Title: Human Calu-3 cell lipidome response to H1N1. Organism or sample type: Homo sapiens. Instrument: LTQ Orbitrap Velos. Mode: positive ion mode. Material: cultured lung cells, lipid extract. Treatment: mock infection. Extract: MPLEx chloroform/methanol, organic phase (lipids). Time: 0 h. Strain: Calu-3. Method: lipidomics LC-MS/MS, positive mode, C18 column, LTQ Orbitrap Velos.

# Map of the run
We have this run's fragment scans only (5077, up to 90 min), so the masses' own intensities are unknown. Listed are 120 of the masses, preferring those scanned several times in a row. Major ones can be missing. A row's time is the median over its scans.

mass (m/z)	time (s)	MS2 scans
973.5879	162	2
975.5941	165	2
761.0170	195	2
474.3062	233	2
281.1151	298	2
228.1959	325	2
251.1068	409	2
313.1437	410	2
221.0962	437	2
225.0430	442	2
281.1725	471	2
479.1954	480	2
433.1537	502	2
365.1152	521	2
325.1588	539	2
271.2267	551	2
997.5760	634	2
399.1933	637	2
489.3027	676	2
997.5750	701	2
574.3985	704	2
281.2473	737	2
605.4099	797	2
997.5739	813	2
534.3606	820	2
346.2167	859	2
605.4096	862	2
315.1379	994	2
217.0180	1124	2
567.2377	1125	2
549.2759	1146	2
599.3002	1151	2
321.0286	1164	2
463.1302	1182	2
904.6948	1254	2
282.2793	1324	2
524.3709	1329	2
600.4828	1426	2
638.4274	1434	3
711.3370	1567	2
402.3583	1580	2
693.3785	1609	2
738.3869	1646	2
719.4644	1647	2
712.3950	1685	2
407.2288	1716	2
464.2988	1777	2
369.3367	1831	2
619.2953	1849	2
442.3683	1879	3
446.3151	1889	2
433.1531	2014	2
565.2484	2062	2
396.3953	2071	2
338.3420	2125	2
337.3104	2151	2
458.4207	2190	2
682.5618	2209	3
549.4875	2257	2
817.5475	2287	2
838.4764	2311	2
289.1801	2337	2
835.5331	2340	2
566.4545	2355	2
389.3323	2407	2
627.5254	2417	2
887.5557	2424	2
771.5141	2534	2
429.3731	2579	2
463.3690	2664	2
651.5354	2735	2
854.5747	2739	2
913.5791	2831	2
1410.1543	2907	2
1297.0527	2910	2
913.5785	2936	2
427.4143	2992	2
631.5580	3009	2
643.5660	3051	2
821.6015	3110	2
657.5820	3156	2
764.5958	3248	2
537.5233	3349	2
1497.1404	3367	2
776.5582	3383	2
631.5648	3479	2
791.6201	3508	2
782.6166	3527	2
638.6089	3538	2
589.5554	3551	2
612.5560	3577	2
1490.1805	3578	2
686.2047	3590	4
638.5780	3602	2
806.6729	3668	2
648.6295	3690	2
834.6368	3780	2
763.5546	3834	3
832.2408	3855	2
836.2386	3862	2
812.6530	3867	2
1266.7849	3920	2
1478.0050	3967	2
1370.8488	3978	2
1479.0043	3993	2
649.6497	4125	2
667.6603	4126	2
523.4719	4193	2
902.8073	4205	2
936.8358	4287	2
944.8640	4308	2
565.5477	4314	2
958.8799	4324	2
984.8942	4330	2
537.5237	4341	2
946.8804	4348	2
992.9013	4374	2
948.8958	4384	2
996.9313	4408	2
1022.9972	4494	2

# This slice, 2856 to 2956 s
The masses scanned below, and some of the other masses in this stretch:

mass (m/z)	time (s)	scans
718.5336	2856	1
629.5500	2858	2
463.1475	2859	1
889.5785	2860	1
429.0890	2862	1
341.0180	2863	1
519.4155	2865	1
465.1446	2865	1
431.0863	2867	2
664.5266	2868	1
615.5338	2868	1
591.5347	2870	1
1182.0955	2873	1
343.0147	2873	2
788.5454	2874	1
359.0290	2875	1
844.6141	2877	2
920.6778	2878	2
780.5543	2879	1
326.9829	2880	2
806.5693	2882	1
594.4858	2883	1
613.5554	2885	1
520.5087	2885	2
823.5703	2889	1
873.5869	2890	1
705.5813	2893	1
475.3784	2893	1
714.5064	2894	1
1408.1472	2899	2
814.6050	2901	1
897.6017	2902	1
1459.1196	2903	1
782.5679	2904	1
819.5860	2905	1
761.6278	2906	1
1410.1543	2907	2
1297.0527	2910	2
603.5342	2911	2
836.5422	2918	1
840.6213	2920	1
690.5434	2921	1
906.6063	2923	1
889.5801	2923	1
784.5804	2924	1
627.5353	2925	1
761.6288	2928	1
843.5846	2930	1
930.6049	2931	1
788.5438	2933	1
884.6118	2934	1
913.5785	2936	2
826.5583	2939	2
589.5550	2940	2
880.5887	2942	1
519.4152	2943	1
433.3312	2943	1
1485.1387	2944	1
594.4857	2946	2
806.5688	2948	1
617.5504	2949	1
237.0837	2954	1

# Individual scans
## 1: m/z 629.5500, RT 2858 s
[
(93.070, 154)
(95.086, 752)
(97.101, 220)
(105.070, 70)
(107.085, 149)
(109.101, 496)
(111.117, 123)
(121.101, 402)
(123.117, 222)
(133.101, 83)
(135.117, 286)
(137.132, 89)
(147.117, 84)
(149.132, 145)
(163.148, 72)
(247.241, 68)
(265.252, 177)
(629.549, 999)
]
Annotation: Best ion formula, uncertain: C41H73O4+.
Annotated peaks: 629.549: precursor | 265.252: C18H33O+ | 247.241: C18H31+ | 163.148: C12H19+ | 149.132: C11H17+ | 147.117: C11H15+ | 137.132: C10H17+ | 135.117: C10H15+ | 133.101: C10H13+ | 123.117: C9H15+ | 121.101: C9H13+ | 111.117: C8H15+ | 109.101: C8H13+ | 107.085: C8H11+ | 105.070: C8H9+ | 97.101: C7H13+ | 95.086: C7H11+ | 93.070: C7H9+

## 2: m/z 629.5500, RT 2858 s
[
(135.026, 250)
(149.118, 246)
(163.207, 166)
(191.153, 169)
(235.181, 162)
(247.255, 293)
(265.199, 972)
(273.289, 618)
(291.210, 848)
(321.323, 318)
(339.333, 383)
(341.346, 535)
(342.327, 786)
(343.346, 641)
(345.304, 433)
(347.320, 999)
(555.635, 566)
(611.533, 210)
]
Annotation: The ion is C41H73O4+. This scan alone may not settle the call.

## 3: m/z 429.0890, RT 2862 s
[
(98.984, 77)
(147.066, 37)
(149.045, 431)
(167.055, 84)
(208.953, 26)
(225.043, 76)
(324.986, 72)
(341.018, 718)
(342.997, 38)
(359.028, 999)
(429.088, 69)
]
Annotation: Reads as siloxane background ion.

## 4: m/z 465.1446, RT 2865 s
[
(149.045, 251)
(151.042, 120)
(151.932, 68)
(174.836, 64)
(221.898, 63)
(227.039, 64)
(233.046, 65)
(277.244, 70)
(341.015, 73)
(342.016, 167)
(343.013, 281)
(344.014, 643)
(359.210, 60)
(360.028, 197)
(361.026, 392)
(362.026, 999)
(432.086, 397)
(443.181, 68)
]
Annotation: No confident formula. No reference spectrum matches.

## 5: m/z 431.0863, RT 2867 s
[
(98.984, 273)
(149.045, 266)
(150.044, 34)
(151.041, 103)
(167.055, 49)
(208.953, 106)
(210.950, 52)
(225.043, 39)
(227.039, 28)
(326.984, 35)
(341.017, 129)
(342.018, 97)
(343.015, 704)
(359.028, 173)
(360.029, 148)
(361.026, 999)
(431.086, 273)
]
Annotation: Reads as metal adduct ion.

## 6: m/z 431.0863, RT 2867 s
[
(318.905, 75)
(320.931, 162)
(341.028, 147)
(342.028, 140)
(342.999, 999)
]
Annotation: Reads as inorganic or metal-containing ion. This scan alone may not settle the call.

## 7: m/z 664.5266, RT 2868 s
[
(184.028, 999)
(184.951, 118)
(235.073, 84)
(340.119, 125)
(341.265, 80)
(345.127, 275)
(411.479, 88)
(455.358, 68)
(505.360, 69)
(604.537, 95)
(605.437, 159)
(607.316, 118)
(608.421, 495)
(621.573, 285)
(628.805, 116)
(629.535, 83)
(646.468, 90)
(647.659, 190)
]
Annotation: Best ion formula, uncertain: C36H75NO7P+. This scan alone may not settle the call.

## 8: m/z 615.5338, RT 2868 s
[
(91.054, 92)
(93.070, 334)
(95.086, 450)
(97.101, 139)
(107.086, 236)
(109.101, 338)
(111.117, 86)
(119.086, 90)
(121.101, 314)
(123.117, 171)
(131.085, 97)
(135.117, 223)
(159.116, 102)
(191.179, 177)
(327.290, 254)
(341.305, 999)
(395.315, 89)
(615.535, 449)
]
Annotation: Best ion formula, uncertain: C40H71O4+. Class: Glycerolipids.
Annotated peaks: 615.535: precursor | 395.315: C24H43O4+ | 341.305: C21H41O3+ | 327.290: C20H39O3+ | 191.179: C14H23+ | 159.116: C12H15+ | 135.117: C10H15+ | 131.085: C10H11+ | 123.117: C9H15+ | 121.101: C9H13+ | 119.086: C9H11+ | 111.117: C8H15+ | 109.101: C8H13+ | 107.086: C8H11+ | 97.101: C7H13+ | 95.086: C7H11+ | 93.070: C7H9+ | 91.054: C7H7+

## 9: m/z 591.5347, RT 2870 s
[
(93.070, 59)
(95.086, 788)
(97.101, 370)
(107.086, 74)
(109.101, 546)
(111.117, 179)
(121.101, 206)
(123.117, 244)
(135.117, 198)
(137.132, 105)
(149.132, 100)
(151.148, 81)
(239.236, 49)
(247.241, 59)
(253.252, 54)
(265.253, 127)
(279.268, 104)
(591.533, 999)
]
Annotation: The ion is C38H71O4+.
Annotated peaks: 591.533: precursor | 279.268: C19H35O+ | 265.253: C18H33O+ | 253.252: C17H33O+ | 247.241: C18H31+ | 239.236: C16H31O+ | 151.148: C11H19+ | 149.132: C11H17+ | 137.132: C10H17+ | 135.117: C10H15+ | 123.117: C9H15+ | 121.101: C9H13+ | 111.117: C8H15+ | 109.101: C8H13+ | 107.086: C8H11+ | 97.101: C7H13+ | 95.086: C7H11+ | 93.070: C7H9+

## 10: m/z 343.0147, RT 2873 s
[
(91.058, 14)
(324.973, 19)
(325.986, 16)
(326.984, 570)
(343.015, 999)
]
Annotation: Ranked ion formulas (unconfirmed): C13H12ClN2O5S+ 0.46. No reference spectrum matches.

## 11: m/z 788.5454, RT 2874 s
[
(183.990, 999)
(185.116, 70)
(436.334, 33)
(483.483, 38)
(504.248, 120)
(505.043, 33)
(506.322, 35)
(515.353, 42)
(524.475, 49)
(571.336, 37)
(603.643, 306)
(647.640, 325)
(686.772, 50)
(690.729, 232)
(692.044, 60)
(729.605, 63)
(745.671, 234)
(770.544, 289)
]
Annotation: Best ion formula, uncertain: C42H79NO10P+. This scan alone may not settle the call.

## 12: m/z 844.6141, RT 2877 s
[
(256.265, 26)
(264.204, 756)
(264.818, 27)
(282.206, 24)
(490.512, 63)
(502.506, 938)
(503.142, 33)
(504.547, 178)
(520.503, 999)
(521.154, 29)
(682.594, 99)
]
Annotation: The ion is C46H86NO12+. This scan alone may not settle the call.

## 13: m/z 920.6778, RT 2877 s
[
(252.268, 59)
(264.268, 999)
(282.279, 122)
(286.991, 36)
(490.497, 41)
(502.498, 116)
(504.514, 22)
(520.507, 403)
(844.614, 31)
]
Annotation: Ion C48H94N3O13+, likely [M+NH4]+ of C48H90N2O13; structure open.
Annotated peaks: 520.507: C34H66NO2+ | 502.498: C34H64NO+ | 490.497: C33H64NO+ | 282.279: C18H36NO+ | 264.268: C18H34N+ | 252.268: C17H34N+
Chance of each structure for C48H90N2O13 [M+NH4]+: CCCCCCCCCCCCCC=CC(O)C(COC1OC(CO)C(OC2OC(CO)C(O)C(O)C2NC(C)=O)C(O)C1O)NC(=O)CCCCCCCCCCCCCCC (in silico) (0.09) | CCCCCCCCCCCCCC=CC(O)C(COC1OC(CO)C(OC2OC(CO)C(O)C(O)C2O)C(O)C1NC(C)=O)NC(=O)CCCCCCCCCCCCCCC (0.03) | none of these (0.88)

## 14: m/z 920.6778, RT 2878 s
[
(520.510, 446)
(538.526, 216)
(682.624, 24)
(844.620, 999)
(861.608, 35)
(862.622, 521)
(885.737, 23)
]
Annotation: Best ion formula, uncertain: C48H94N3O13+. This scan alone may not settle the call.

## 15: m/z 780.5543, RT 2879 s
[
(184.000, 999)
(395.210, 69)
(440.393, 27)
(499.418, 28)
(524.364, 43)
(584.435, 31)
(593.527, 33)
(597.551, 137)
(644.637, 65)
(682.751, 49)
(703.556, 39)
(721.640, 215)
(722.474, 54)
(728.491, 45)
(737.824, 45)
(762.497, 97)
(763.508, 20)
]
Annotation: Probably PC 36:5, C44H78NO8P, as [M+H]+.
Annotated peaks: 722.474: C40H69NO8P+ (loss of C4H10) | 184.000: C3H7NO6P+

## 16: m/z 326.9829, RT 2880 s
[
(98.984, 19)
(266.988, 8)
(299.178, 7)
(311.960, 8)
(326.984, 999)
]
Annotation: Reads as inorganic or metal-containing ion.

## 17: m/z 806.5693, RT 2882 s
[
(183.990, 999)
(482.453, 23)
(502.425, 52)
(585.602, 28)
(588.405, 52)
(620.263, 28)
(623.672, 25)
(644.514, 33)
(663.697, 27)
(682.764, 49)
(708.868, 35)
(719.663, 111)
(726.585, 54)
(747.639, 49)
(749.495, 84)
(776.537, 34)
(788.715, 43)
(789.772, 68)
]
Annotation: Best ion formula, uncertain: C46H81NO8P+. Some main peaks are unassigned, so the spectrum may be mixed.

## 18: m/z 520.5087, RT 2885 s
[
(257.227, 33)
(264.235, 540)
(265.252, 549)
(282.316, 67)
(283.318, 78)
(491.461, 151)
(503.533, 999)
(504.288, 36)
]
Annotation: Best ion formula, uncertain: C34H66NO2+. Some main peaks are unassigned, so the spectrum may be mixed.

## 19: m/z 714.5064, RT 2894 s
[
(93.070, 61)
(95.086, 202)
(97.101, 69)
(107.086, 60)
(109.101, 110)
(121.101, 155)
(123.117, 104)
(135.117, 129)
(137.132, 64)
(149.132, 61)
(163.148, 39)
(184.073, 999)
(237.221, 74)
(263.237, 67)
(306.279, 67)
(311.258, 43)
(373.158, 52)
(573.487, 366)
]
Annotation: The ion is C39H73NO8P+. Class: Glycerophospholipids.
Annotated peaks: 573.487: C37H65O4+ | 311.258: C19H35O3+ | 306.279: C20H36NO+ | 263.237: C18H31O+ | 237.221: C16H29O+ | 184.073: C5H15NO4P+ | 149.132: C11H17+ | 137.132: C10H17+ | 135.117: C10H15+ | 123.117: C9H15+ | 121.101: C9H13+ | 109.101: C8H13+ | 107.086: C8H11+ | 97.101: C7H13+ | 95.086: C7H11+ | 93.070: C7H9+

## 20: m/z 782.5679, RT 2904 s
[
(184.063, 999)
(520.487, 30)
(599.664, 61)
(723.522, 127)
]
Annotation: Best ion formula, uncertain: C44H81NO8P+. Some main peaks are unassigned, so the spectrum may be mixed.

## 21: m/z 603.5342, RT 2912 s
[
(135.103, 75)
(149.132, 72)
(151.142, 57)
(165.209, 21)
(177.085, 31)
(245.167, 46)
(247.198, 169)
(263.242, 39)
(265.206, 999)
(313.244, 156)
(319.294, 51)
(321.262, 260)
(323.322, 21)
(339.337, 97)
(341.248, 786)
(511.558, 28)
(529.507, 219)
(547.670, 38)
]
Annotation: The ion is C39H71O4+. This scan alone may not settle the call.

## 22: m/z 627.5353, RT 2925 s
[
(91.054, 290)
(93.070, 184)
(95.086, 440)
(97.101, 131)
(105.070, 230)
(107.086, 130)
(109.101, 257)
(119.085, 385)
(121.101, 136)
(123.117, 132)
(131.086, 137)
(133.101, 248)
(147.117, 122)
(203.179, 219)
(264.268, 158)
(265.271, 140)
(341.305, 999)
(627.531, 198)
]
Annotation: Best ion formula, uncertain: C41H71O4+.
Annotated peaks: 627.531: precursor | 341.305: C21H41O3+ | 203.179: C15H23+ | 147.117: C11H15+ | 133.101: C10H13+ | 131.086: C10H11+ | 123.117: C9H15+ | 121.101: C9H13+ | 119.085: C9H11+ | 109.101: C8H13+ | 107.086: C8H11+ | 105.070: C8H9+ | 97.101: C7H13+ | 95.086: C7H11+ | 93.070: C7H9+ | 91.054: C7H7+

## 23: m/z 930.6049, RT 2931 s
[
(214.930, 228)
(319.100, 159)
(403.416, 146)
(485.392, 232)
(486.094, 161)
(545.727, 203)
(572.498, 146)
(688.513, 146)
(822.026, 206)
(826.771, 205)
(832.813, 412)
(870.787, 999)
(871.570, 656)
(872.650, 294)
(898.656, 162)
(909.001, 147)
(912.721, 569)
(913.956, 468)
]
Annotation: Best ion formula, uncertain: C49H89NO13P+. This ion alone may not settle the call.

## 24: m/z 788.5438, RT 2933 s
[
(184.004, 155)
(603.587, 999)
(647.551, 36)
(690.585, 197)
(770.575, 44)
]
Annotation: Best ion formula, uncertain: C42H79NO10P+. Class: Glycerophospholipids.

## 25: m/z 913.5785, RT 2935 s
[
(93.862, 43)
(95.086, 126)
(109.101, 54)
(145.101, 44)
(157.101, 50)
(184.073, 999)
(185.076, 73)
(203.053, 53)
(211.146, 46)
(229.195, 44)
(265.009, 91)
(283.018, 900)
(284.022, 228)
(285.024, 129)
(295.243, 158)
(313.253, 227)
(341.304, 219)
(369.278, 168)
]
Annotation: Low-mass fragments fit 109.101 C8H13+, 95.086 C7H11+. No confident formula. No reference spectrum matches.

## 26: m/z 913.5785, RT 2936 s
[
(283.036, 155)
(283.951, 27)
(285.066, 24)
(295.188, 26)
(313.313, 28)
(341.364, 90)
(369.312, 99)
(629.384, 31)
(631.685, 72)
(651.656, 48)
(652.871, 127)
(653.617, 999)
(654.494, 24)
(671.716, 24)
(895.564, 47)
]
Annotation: Best ion formula, uncertain: C49H86O13P+. This scan alone may not settle the call.

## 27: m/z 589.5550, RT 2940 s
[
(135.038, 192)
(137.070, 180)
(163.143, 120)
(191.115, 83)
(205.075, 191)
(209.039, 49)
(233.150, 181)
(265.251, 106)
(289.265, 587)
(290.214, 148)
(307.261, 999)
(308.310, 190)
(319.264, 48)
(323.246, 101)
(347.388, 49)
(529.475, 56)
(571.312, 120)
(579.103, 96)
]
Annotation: Best ion formula, uncertain: C39H73O3+.

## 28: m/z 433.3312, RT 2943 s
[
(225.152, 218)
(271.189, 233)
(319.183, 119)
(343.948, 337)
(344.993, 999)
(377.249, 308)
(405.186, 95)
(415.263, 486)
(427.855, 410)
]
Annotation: Best ion formula, uncertain: C27H45O4+.

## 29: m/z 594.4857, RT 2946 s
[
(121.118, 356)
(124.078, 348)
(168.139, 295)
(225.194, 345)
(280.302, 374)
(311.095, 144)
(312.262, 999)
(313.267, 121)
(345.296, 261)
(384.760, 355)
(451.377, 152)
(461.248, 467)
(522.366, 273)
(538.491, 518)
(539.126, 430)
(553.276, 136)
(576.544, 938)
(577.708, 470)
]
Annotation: The ion is C32H69NO6P+. This scan alone may not settle the call.

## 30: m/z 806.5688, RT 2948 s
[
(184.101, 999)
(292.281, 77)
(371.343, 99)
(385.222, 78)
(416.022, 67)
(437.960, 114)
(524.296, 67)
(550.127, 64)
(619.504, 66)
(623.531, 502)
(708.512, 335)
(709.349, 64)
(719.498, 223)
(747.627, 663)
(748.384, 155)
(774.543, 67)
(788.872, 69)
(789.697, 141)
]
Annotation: Best ion formula, uncertain: C46H81NO8P+. This scan alone may not settle the call.
Annotated peaks: 774.543: C45H77NO7P+ (loss of CH4O) | 719.498: C42H72O7P+ (loss of C4H9NO) | 708.512: C44H71NO4P+ | 619.504: C35H72O6P+

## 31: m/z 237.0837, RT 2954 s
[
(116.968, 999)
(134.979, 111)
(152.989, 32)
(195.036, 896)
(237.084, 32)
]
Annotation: Reads as inorganic or metal-containing ion.

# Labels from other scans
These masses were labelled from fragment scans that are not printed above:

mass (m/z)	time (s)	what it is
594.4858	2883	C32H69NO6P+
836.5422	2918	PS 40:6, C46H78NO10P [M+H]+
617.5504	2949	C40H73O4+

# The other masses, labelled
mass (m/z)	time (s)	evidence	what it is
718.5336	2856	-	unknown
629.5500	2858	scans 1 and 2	tentatively C41H73O4+
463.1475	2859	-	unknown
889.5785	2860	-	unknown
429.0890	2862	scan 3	probably a siloxane background ion
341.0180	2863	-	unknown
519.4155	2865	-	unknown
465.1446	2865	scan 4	unknown
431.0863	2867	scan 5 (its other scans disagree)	probably a metal adduct ion
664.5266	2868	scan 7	tentatively C36H75NO7P+
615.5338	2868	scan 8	tentatively C40H71O4+
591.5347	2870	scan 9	C38H71O4+
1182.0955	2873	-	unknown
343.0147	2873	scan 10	unknown
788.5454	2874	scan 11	tentatively C42H79NO10P+
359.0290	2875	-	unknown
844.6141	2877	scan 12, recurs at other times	probably C46H86NO12+ (perhaps background, or a peak's tail)
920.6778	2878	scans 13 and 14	probably C48H90N2O13 [M+NH4]+
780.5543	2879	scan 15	likely PC 36:5, C44H78NO8P [M+H]+
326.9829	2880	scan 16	probably an inorganic or metal-containing ion
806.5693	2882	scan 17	tentatively C46H81NO8P+ (the spectrum may be mixed)
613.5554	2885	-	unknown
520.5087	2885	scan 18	tentatively C34H66NO2+ (the spectrum may be mixed)
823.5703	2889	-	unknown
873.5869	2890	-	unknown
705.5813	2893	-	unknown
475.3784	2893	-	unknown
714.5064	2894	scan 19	C39H73NO8P+
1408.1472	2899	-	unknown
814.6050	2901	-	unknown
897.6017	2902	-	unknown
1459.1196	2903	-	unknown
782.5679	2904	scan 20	tentatively C44H81NO8P+ (the spectrum may be mixed)
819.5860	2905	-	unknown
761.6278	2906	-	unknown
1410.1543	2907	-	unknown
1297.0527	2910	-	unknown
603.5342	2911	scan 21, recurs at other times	probably C39H71O4+ (perhaps background, or a peak's tail)
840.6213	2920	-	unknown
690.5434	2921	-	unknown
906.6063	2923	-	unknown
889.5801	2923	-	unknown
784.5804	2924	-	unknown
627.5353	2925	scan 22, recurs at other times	tentatively C41H71O4+ (perhaps background, or a peak's tail)
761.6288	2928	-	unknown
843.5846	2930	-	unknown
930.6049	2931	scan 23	tentatively C49H89NO13P+
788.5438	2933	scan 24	tentatively C42H79NO10P+
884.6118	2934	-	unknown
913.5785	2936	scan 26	tentatively C49H86O13P+
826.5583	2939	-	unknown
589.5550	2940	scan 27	tentatively C39H73O3+
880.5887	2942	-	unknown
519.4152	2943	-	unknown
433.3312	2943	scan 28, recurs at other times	tentatively C27H45O4+ (perhaps background, or a peak's tail)
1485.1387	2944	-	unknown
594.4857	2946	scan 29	probably C32H69NO6P+
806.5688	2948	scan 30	tentatively C46H81NO8P+
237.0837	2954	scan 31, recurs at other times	probably an inorganic or metal-containing ion (perhaps background, or a peak's tail)